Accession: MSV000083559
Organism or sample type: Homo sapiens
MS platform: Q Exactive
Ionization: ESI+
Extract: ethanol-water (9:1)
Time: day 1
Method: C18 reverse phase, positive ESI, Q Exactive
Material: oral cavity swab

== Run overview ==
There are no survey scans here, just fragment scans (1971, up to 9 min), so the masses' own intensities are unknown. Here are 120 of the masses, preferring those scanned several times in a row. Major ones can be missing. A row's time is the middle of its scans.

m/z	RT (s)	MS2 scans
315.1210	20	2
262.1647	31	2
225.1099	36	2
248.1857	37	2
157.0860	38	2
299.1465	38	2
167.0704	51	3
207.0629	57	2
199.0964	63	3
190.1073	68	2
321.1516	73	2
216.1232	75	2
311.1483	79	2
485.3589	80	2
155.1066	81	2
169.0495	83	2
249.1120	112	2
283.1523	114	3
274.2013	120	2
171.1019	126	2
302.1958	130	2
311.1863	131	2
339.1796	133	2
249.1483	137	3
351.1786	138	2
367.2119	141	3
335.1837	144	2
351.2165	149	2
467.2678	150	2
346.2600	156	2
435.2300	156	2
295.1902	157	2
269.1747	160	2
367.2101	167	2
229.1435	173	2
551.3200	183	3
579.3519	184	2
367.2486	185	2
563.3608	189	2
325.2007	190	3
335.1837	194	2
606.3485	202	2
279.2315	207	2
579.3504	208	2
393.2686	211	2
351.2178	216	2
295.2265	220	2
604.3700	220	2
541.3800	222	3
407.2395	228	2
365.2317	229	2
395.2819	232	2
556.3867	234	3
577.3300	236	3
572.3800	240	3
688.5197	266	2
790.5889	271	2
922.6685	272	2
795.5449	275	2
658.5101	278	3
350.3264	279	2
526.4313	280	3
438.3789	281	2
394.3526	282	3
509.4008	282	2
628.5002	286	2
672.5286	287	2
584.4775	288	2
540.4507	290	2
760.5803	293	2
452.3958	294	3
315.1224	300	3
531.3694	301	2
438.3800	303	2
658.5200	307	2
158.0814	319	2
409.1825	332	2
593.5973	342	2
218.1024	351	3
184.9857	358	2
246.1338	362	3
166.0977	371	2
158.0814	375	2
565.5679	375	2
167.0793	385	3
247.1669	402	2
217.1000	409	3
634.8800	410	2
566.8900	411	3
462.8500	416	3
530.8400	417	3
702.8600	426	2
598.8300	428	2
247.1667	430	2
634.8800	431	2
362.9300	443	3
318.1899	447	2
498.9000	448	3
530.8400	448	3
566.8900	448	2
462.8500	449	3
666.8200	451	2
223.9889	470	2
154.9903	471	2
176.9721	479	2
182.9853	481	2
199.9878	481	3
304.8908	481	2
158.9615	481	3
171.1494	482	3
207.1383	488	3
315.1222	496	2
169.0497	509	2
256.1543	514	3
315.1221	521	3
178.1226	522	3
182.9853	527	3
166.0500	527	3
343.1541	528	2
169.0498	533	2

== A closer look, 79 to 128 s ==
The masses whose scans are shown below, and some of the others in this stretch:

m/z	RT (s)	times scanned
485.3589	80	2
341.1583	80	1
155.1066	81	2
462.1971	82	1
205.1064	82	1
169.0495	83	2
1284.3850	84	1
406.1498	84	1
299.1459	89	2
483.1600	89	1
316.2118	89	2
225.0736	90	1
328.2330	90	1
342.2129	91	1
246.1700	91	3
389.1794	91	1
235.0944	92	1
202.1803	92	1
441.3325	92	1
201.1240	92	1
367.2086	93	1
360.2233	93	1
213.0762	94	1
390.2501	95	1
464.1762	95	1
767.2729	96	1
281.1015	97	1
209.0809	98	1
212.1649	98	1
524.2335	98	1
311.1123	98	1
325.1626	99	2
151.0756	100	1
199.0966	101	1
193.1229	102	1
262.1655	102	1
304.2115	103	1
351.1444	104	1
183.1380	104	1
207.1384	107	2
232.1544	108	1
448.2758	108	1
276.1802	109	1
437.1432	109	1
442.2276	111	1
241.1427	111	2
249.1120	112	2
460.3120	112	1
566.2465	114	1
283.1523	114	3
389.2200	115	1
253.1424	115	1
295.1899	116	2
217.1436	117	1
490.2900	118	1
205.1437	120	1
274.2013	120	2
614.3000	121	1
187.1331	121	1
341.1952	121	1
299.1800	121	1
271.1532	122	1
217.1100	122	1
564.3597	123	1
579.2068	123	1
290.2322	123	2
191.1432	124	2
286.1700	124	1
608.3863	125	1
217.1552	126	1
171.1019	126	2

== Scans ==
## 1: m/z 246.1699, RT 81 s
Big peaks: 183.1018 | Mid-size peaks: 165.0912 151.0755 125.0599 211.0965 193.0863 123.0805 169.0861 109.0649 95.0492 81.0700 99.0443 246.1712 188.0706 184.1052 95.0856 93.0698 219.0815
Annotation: Best ion formula, uncertain: C12H24NO4+.
Assigned peaks:
- 81.0700 = C6H9+ loss of C6H15NO4
- 93.0698 = C7H9+
- 95.0492 = C6H7O+
- 95.0856 = C7H11+ loss of C5H13NO4
- 99.0443 = C5H7O2+ loss of C7H17NO2
- 109.0649 = C7H9O+
- 125.0599 = C7H9O2+
- 151.0755 = C9H11O2+
- 165.0912 = C10H13O2+
- 169.0861 = C9H13O3+
- 183.1018 = C10H15O3+
- 246.1712 = precursor

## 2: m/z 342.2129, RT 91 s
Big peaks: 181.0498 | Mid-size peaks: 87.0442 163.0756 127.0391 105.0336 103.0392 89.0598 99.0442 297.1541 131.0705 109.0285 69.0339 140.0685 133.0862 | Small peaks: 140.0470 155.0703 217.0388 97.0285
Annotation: Best ion formula, uncertain: C14H32NO8+.
Assigned peaks:
- 69.0339 = C4H5O+
- 87.0442 = C4H7O2+
- 89.0598 = C4H9O2+
- 97.0285 = C5H5O2+
- 99.0442 = C5H7O2+
- 103.0392 = C4H7O3+
- 105.0336 = C7H5O+
- 109.0285 = C6H5O2+
- 127.0391 = C6H7O3+
- 131.0705 = C6H11O3+
- 133.0862 = C6H13O3+
- 155.0703 = C8H11O3+
- 163.0756 = C10H11O2+
- 181.0498 = C9H9O4+
- 297.1541 = C12H25O8+ loss of C2H7N

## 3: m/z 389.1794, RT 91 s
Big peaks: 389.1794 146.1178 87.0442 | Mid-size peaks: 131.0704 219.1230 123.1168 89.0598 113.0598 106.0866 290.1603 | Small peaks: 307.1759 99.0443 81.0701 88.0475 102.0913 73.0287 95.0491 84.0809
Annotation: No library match. No formula scored well. By mass alone: 123.1168 C9H15+, 106.0866 C4H12NO2+, 89.0598 C4H9O2+, 87.0442 C4H7O2+, 81.0701 C6H9+. Commonly read as 89.0598 (polyethylene glycol unit), though other structures fit.

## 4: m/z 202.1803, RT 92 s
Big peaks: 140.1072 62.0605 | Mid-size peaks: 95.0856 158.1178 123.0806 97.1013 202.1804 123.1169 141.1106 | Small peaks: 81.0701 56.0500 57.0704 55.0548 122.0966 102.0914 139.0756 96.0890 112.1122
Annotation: C11H24NO2+; most likely C11H23NO2 as [M+H]+. No structure assigned.
Assigned peaks:
- 55.0548 = C4H7+ loss of C7H17NO2
- 56.0500 = C3H6N+ loss of C8H18O2
- 57.0704 = C4H9+ loss of C7H15NO2
- 62.0605 = C2H8NO+ loss of C9H16O
- 81.0701 = C6H9+
- 95.0856 = C7H11+
- 97.1013 = C7H13+ loss of C4H11NO2
- 102.0914 = C5H12NO+ loss of C6H12O
- 112.1122 = C7H14N+ loss of C4H10O2
- 122.0966 = C8H12N+
- 123.1169 = C9H15+
- 140.1072 = C8H14NO+
- 158.1178 = C8H16NO2+ loss of C3H8
- 202.1804 = precursor

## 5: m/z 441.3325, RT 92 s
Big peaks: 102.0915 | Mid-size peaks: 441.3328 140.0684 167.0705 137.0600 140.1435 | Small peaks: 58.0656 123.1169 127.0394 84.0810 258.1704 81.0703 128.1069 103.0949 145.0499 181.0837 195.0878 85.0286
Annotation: C24H45N2O5+; most likely C24H44N2O5 as [M+H]+. No structure assigned. A better scan would help confirm this.
Chance of each structure for C24H44N2O5 [M+H]+:
- CC1(C)CC(OC(=O)CCC(=O)OC2CC(C)(C)N(CCO)C(C)(C)C2)CC(C)(C)N1 (in silico), p=0.13
- none of these, p=0.87
Assigned peaks:
- 58.0656 = C3H8N+
- 84.0810 = C5H10N+
- 102.0915 = C5H12NO+
- 123.1169 = C9H15+
- 127.0394 = C6H7O3+
- 137.0600 = C8H9O2+
- 140.1435 = C9H18N+
- 167.0705 = C9H11O3+
- 258.1704 = C13H24NO4+ loss of C11H21NO
- 441.3328 = precursor

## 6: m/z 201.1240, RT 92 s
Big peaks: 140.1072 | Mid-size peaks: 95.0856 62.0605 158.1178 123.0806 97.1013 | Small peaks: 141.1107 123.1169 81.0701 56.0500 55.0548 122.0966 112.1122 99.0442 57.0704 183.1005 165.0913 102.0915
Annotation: Composition C9H17N2O3+; not identified further.
Assigned peaks:
- 55.0548 = C4H7+ loss of C5H10N2O3
- 56.0500 = C3H6N+ loss of C6H11NO3
- 62.0605 = C2H8NO+ loss of C7H9NO2
- 81.0701 = C6H9+ loss of C3H8N2O3
- 95.0856 = C7H11+ loss of C2H6N2O3
- 97.1013 = C7H13+ loss of C2H4N2O3
- 99.0442 = C5H7O2+ loss of C4H10N2O
- 112.1122 = C7H14N+ loss of C2H3NO3
- 122.0966 = C8H12N+ loss of CH5NO3
- 140.1072 = C8H14NO+ loss of CH3NO2
- 158.1178 = C8H16NO2+ loss of HNCO

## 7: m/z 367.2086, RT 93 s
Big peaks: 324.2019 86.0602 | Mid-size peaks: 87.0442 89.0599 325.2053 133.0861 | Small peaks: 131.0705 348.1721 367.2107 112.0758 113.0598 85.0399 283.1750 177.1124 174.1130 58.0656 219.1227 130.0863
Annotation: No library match. No formula scored well. Mass differences fit HNCO to 324.2019. By mass alone: 89.0599 C4H9O2+, 87.0442 C4H7O2+, 86.0602 C4H8NO+. Commonly read as 89.0599 (polyethylene glycol unit), though other structures fit.

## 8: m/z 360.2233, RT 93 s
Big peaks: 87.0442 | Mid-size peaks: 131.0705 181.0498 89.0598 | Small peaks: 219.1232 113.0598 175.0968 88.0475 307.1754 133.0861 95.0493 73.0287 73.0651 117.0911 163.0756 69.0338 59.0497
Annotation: Best ion formula, uncertain: C14H34NO9+.
Assigned peaks:
- 87.0442 = C4H7O2+
- 89.0598 = C4H9O2+
- 113.0598 = C6H9O2+
- 131.0705 = C6H11O3+
- 175.0968 = C8H15O4+
- 181.0498 = C9H9O4+

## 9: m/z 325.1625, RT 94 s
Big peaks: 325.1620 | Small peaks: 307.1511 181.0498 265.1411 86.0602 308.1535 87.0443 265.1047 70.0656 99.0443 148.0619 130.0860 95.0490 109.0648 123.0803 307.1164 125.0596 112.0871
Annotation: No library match. No formula scored well. Mass differences fit H2O to 307.1511, C2H4O2 to 265.1411. By mass alone: 87.0443 C4H7O2+, 86.0602 C4H8NO+, 70.0656 C4H8N+. Commonly read as 70.0656 (proline immonium), though other structures fit.

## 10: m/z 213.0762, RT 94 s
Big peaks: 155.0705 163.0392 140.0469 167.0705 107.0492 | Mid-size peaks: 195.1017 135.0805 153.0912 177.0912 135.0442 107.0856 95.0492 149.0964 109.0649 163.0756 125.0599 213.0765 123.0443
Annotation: [M+H]+ of C10H12O5; best candidate, uncertain: Danielone, COc1cc(C(=O)CO)cc(OC)c1O.
Chance of each structure for C10H12O5 [M+H]+:
- Danielone, COc1cc(C(=O)CO)cc(OC)c1O, p=0.66
- none of these, p=0.34
Assigned peaks:
- 95.0492 = C6H7O+ loss of C4H6O4
- 107.0492 = C7H7O+ loss of C3H6O4
- 107.0856 = C8H11+ loss of C2H2O5
- 109.0649 = C7H9O+ loss of C3H4O4
- 123.0443 = C7H7O2+ loss of C3H6O3
- 125.0599 = C7H9O2+ loss of C3H4O3
- 135.0442 = C8H7O2+ loss of C2H6O3
- 140.0469 = C7H8O3+•
- 155.0705 = C8H11O3+ loss of C2H2O2
- 163.0392 = C9H7O3+
- 167.0705 = C9H11O3+ loss of CH2O2
- 213.0765 = precursor

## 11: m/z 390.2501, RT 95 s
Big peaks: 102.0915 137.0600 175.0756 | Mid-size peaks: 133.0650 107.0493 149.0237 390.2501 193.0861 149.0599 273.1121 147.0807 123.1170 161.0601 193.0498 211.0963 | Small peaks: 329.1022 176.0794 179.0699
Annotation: C19H36NO7+; most likely C19H35NO7 as [M+H]+. No structure assigned. A better scan would help confirm this.
Chance of each structure for C19H35NO7 [M+H]+:
- CC1(C)CC(OC(=O)CCC(=O)OCCOCCO)CC(C)(C)N1CCO (in silico), p=0.12
- none of these, p=0.88
Assigned peaks:
- 102.0915 = C5H12NO+
- 107.0493 = C7H7O+
- 123.1170 = C9H15+
- 133.0650 = C9H9O+
- 137.0600 = C8H9O2+
- 147.0807 = C10H11O+
- 149.0237 = C8H5O3+
- 149.0599 = C9H9O2+
- 161.0601 = C10H9O2+
- 175.0756 = C11H11O2+
- 179.0699 = C10H11O3+
- 193.0498 = C10H9O4+
- 193.0861 = C11H13O3+
- 211.0963 = C11H15O4+
- 390.2501 = precursor

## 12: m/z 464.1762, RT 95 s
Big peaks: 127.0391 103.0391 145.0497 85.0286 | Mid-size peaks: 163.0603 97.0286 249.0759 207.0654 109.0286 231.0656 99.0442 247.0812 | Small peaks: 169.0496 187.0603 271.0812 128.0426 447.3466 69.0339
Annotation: Tentatively COc1cc(OC2OC(COC(=O)CC(C)(O)CC(=O)O)C(O)C(O)C2O)ccc1O or a related isomer (C19H26O12, [M+NH4]+).
Chance of each structure for C19H26O12 [M+NH4]+:
- COc1cc(OC2OC(COC(=O)CC(C)(O)CC(=O)O)C(O)C(O)C2O)ccc1O, p=0.28
- none of these, p=0.72
Assigned peaks:
- 69.0339 = C4H5O+
- 85.0286 = C4H5O2+
- 97.0286 = C5H5O2+
- 99.0442 = C5H7O2+
- 103.0391 = C4H7O3+
- 109.0286 = C6H5O2+
- 127.0391 = C6H7O3+
- 145.0497 = C6H9O4+
- 163.0603 = C6H11O5+
- 169.0496 = C8H9O4+
- 187.0603 = C8H11O5+
- 207.0654 = C11H11O4+
- 231.0656 = C13H11O4+
- 247.0812 = C10H15O7+
- 249.0759 = C13H13O5+
- 271.0812 = C12H15O7+ loss of C7H15NO5

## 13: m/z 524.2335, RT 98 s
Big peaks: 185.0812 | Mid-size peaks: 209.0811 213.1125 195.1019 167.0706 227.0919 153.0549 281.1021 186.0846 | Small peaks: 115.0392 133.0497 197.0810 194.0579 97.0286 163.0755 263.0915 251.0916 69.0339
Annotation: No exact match. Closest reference: 2-[(3,4,5-trihydroxyoxan-2-yl)oxymethyl]-6-(3,4,5-trimethoxyphenoxy)oxane-3,4,5-triol, COc1cc(OC2OC(COC3OCC(O)C(O)C3O)C(O)C(O)C2O)cc(OC)c1OC ([M+NH4]+ 496.2025), shifted by +28.0313 (+C2H4). Ion C22H38NO13+, neutral C22H34O13. Treat the relationship as a lead only.
Assigned peaks:
- 69.0339 = C4H5O+
- 97.0286 = C5H5O2+
- 115.0392 = C5H7O3+
- 133.0497 = C5H9O4+
- 153.0549 = C8H9O3+
- 167.0706 = C9H11O3+
- 185.0812 = C9H13O4+
- 195.1019 = C11H15O3+
- 197.0810 = C10H13O4+
- 209.0811 = C11H13O4+
- 213.1125 = C11H17O4+
- 227.0919 = C11H15O5+
- 251.0916 = C13H15O5+
- 263.0915 = C14H15O5+
- 281.1021 = C14H17O6+

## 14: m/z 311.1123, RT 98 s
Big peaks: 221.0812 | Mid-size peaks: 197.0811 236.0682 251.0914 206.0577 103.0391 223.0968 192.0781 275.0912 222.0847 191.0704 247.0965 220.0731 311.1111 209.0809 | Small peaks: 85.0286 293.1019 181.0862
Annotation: Composition C15H19O7+; not identified further.
Assigned peaks:
- 85.0286 = C4H5O2+
- 103.0391 = C4H7O3+
- 181.0862 = C10H13O3+ loss of C5H6O4
- 191.0704 = C11H11O3+ loss of C4H8O4
- 192.0781 = C11H12O3+•
- 197.0811 = C10H13O4+ loss of C5H6O3
- 206.0577 = C11H10O4+•
- 209.0809 = C11H13O4+ loss of C4H6O3
- 220.0731 = C12H12O4+•
- 221.0812 = C12H13O4+ loss of C3H6O3
- 223.0968 = C12H15O4+ loss of C3H4O3
- 236.0682 = C12H12O5+•
- 247.0965 = C14H15O4+ loss of CH2O2 + H2O
- 251.0914 = C13H15O5+ loss of C2H4O2
- 275.0912 = C15H15O5+ loss of 2 H2O
- 293.1019 = C15H17O6+ loss of H2O
- 311.1111 = precursor

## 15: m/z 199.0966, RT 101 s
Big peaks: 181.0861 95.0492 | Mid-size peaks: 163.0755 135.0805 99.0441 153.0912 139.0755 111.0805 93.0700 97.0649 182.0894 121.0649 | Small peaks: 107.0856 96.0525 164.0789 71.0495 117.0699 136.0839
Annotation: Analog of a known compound (CC=CC(CC(=O)O)CC(=O)O); mass difference +26.0157, +C2H2. That gives C10H14O4 ([M+H]+). The formula is firmer than the structure.
Assigned peaks:
- 95.0492 = C6H7O+ loss of C4H8O3
- 107.0856 = C8H11+ loss of C2H4O4
- 111.0805 = C7H11O+ loss of C3H4O3
- 117.0699 = C9H9+
- 121.0649 = C8H9O+ loss of C2H6O3
- 139.0755 = C8H11O2+ loss of C2H4O2
- 153.0912 = C9H13O2+ loss of CH2O2
- 163.0755 = C10H11O2+ loss of 2 H2O
- 181.0861 = C10H13O3+ loss of H2O

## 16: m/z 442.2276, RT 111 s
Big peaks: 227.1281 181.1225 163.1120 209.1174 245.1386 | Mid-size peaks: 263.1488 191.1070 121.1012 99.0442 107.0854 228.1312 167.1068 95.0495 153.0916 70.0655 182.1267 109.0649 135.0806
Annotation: C18H36NO11+; most likely C18H32O11 as [M+NH4]+. No structure assigned.
Assigned peaks:
- 95.0495 = C6H7O+
- 99.0442 = C5H7O2+
- 107.0854 = C8H11+
- 109.0649 = C7H9O+
- 153.0916 = C9H13O2+
- 163.1120 = C11H15O+
- 167.1068 = C10H15O2+
- 181.1225 = C11H17O2+
- 191.1070 = C12H15O2+
- 209.1174 = C12H17O3+
- 227.1281 = C12H19O4+
- 245.1386 = C12H21O5+ loss of C6H15NO6
- 263.1488 = C12H23O6+ loss of C6H13NO5

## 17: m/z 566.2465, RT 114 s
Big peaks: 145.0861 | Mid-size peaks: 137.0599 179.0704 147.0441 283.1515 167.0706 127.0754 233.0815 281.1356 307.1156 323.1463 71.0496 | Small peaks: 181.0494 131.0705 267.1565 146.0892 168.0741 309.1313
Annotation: C24H40NO14+; most likely C24H36O14 as [M+NH4]+. No structure assigned.
Assigned peaks:
- 71.0496 = C4H7O+
- 127.0754 = C7H11O2+
- 131.0705 = C6H11O3+
- 137.0599 = C8H9O2+
- 145.0861 = C7H13O3+
- 147.0441 = C9H7O2+
- 167.0706 = C9H11O3+
- 179.0704 = C10H11O3+
- 181.0494 = C9H9O4+
- 233.0815 = C13H13O4+

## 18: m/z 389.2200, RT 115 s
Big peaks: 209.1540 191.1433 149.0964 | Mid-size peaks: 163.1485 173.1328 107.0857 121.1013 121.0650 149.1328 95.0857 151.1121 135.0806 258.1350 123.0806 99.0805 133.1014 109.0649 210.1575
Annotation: C19H33O8+; most likely C19H32O8 as [M+H]+. No structure assigned. Class: Fatty Acyls.
Assigned peaks:
- 95.0857 = C7H11+
- 99.0805 = C6H11O+
- 107.0857 = C8H11+
- 109.0649 = C7H9O+
- 121.0650 = C8H9O+
- 133.1014 = C10H13+
- 149.0964 = C10H13O+
- 149.1328 = C11H17+
- 151.1121 = C10H15O+
- 163.1485 = C12H19+
- 173.1328 = C13H17+
- 191.1433 = C13H19O+ loss of C6H14O7
- 209.1540 = C13H21O2+ loss of C6H12O6

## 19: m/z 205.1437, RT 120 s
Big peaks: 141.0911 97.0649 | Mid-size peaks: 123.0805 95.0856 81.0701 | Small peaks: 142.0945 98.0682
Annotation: C10H21O4+; most likely C10H20O4 as [M+H]+. No structure assigned.
Assigned peaks:
- 81.0701 = C6H9+
- 95.0856 = C7H11+
- 97.0649 = C6H9O+
- 141.0911 = C8H13O2+

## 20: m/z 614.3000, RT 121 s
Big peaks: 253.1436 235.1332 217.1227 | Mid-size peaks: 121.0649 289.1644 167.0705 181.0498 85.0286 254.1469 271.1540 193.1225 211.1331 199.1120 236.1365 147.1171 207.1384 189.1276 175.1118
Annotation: C26H48NO15+; most likely C26H44O15 as [M+NH4]+. No structure assigned. Class: Fatty Acyls.
Assigned peaks:
- 85.0286 = C4H5O2+
- 121.0649 = C8H9O+
- 147.1171 = C11H15+
- 167.0705 = C9H11O3+
- 175.1118 = C12H15O+
- 181.0498 = C9H9O4+
- 189.1276 = C13H17O+
- 193.1225 = C12H17O2+
- 199.1120 = C14H15O+
- 207.1384 = C13H19O2+
- 211.1331 = C12H19O3+
- 217.1227 = C14H17O2+
- 235.1332 = C14H19O3+
- 253.1436 = C14H21O4+
- 271.1540 = C14H23O5+
- 289.1644 = C14H25O6+

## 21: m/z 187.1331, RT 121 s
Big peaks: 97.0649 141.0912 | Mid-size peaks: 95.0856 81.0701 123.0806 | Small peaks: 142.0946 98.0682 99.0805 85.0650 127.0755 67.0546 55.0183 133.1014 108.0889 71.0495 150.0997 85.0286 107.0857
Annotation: Elutes with scan 19, and the two masses fit one molecule, C10H20O4, as [M+H]+ there and [M+H-H2O]+ here. The ion is then C10H19O3+.
Chance of each structure for C10H18O3 [M+H]+:
- ethyl 3-(oxan-3-yl)propanoate, CCOC(=O)CCC1CCCOC1, p=0.09
- ethyl 2-(2-methyloxan-4-yl)acetate, CCOC(=O)CC1CCOC(C)C1, p=0.04
- none of these, p=0.87
Assigned peaks:
- 81.0701 = C6H9+ loss of C4H10O3
- 95.0856 = C7H11+ loss of C3H8O3
- 97.0649 = C6H9O+ loss of C4H10O2
- 99.0805 = C6H11O+ loss of C4H8O2
- 141.0912 = C8H13O2+ loss of C2H6O

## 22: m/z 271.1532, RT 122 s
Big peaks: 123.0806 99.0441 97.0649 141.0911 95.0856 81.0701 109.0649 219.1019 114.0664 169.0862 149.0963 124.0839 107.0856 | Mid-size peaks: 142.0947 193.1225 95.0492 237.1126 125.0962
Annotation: Composition C14H23O5+; not identified further. Another ion of the same compound would help confirm this.
Assigned peaks:
- 81.0701 = C6H9+ loss of C8H14O5
- 95.0492 = C6H7O+ loss of C8H16O4
- 95.0856 = C7H11+ loss of C7H12O5
- 97.0649 = C6H9O+ loss of C8H14O4
- 99.0441 = C5H7O2+ loss of C9H16O3
- 107.0856 = C8H11+ loss of C6H12O5
- 109.0649 = C7H9O+ loss of C7H14O4
- 141.0911 = C8H13O2+ loss of C6H10O3
- 149.0963 = C10H13O+ loss of C4H10O4
- 169.0862 = C9H13O3+ loss of C5H10O2
- 193.1225 = C12H17O2+ loss of C2H6O3
- 219.1019 = C13H15O3+
- 237.1126 = C13H17O4+

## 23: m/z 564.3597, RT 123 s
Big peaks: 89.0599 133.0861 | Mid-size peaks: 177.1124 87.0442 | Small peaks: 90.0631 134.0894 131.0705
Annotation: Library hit: dodecaethylene glycol; C24H50O13; [M+NH4]+; OCCOCCOCCOCCOCCOCCOCCOCCOCCOCCOCCOCCO. Compound class: Organooxygen compounds.
Assigned peaks:
- 87.0442 = C4H7O2+
- 89.0599 = C4H9O2+ from *CCOCCO
- 131.0705 = C6H11O3+
- 133.0861 = C6H13O3+ from *CCOCCOCCO
- 177.1124 = C8H17O4+ from *CCOCCOCCOCCO

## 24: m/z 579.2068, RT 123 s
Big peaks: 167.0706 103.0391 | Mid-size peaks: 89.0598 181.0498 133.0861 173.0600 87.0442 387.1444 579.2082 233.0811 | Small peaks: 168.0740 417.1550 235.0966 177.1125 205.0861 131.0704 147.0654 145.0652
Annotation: Composition C28H35O13+; not identified further.
Assigned peaks:
- 87.0442 = C4H7O2+
- 89.0598 = C4H9O2+
- 103.0391 = C4H7O3+
- 131.0704 = C6H11O3+
- 133.0861 = C6H13O3+
- 147.0654 = C6H11O4+
- 167.0706 = C9H11O3+
- 173.0600 = C11H9O2+
- 177.1125 = C8H17O4+
- 181.0498 = C9H9O4+
- 205.0861 = C12H13O3+
- 233.0811 = C13H13O4+
- 235.0966 = C13H15O4+
- 387.1444 = C21H23O7+ loss of C7H12O6
- 417.1550 = C22H25O8+ loss of C6H10O5
- 579.2082 = precursor

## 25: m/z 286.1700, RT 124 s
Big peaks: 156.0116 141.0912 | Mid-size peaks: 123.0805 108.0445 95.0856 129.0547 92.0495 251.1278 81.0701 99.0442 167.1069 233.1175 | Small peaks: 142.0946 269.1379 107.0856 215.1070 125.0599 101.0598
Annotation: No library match. No formula scored well. By mass alone: 107.0856 C8H11+, 95.0856 C7H11+, 92.0495 C6H6N+, 81.0701 C6H9+.

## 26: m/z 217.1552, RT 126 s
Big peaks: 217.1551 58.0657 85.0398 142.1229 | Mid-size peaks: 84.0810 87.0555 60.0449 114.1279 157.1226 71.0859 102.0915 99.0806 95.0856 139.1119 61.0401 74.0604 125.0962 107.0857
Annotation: Composition C10H21N2O3+; not identified further.
Assigned peaks:
- 58.0657 = C3H8N+ loss of C7H13NO3
- 60.0449 = C2H6NO+ loss of C8H15NO2
- 71.0859 = C5H11+ loss of C5H10N2O3
- 74.0604 = C3H8NO+ loss of C7H13NO2
- 84.0810 = C5H10N+ loss of C5H11NO3
- 85.0398 = C3H5N2O+ loss of C7H16O2
- 87.0555 = C3H7N2O+ loss of C7H14O2
- 95.0856 = C7H11+ loss of C3H10N2O3
- 99.0806 = C6H11O+ loss of C4H10N2O2
- 102.0915 = C5H12NO+ loss of C5H9NO2
- 107.0857 = C8H11+
- 114.1279 = C7H16N+ loss of C3H5NO3
- 139.1119 = C9H15O+ loss of CH6N2O2
- 142.1229 = C8H16NO+ loss of C2H5NO2
- 157.1226 = C9H17O2+ loss of CH4N2O
- 217.1551 = precursor

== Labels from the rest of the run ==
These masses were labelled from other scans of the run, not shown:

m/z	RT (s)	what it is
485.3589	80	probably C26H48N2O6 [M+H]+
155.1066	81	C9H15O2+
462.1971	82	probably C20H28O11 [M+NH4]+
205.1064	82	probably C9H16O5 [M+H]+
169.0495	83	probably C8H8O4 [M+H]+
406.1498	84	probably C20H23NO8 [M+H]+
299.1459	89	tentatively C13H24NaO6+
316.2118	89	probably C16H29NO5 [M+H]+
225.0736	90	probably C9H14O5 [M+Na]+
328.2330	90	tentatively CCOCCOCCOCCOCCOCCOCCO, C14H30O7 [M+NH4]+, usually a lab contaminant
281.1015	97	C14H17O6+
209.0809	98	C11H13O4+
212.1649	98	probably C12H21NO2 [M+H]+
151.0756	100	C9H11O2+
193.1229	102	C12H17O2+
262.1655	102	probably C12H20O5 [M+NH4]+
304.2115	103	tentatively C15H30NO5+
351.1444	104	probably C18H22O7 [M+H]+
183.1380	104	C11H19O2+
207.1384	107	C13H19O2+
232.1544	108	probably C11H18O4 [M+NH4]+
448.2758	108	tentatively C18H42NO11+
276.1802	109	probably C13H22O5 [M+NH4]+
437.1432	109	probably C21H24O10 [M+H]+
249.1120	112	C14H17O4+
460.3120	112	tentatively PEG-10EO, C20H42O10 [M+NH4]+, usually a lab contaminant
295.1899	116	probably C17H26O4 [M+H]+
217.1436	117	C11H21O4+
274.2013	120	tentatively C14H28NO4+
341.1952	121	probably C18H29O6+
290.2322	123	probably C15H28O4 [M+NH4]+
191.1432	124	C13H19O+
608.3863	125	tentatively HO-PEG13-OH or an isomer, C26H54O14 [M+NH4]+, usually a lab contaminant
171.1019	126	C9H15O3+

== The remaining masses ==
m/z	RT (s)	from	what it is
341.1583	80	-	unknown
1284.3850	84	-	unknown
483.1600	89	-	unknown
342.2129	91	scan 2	tentatively C14H32NO8+
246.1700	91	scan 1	tentatively C12H24NO4+
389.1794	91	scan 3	unknown
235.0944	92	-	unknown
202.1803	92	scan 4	probably C11H23NO2 [M+H]+
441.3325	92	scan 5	probably C24H44N2O5 [M+H]+
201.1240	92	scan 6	C9H17N2O3+
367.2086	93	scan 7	unknown
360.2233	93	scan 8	tentatively C14H34NO9+
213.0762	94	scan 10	tentatively Danielone, C10H12O5 [M+H]+
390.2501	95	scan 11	probably C19H35NO7 [M+H]+
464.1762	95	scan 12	tentatively COc1cc(OC2OC(COC(=O)CC(C)(O)CC(=O)O)C(O)C(O)C2O)ccc1O or an isomer, C19H26O12 [M+NH4]+
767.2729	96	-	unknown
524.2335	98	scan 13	probably C22H34O13 [M+NH4]+
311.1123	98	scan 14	C15H19O7+
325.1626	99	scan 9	unknown
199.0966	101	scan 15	probably C10H14O4 [M+H]+
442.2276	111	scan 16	probably C18H32O11 [M+NH4]+
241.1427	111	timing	probably [M+H-H2O]+ of the molecule that gives 276.1802 (C13H22O5)
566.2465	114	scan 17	probably C24H36O14 [M+NH4]+
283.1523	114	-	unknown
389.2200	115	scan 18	probably C19H32O8 [M+H]+
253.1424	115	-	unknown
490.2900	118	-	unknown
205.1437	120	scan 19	probably C10H20O4 [M+H]+
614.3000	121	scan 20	probably C26H44O15 [M+NH4]+
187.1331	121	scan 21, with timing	probably [M+H-H2O]+ of the molecule that gives 205.1437 (C10H20O4)
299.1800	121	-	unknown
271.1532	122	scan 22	probably C14H23O5+
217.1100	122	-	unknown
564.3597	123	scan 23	putatively dodecaethylene glycol, C24H50O13 [M+NH4]+, usually a lab contaminant
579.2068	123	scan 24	C28H35O13+
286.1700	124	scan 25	unknown
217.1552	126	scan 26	C10H21N2O3+

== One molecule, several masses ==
- At 109 s, 2 masses probably come from one molecule, C13H22O5: 276.1802 [M+NH4]+ and 241.1427 [M+H-H2O]+.
- At 120 s, 2 masses probably come from one molecule, C10H20O4: 205.1437 [M+H]+ and 187.1331 [M+H-H2O]+.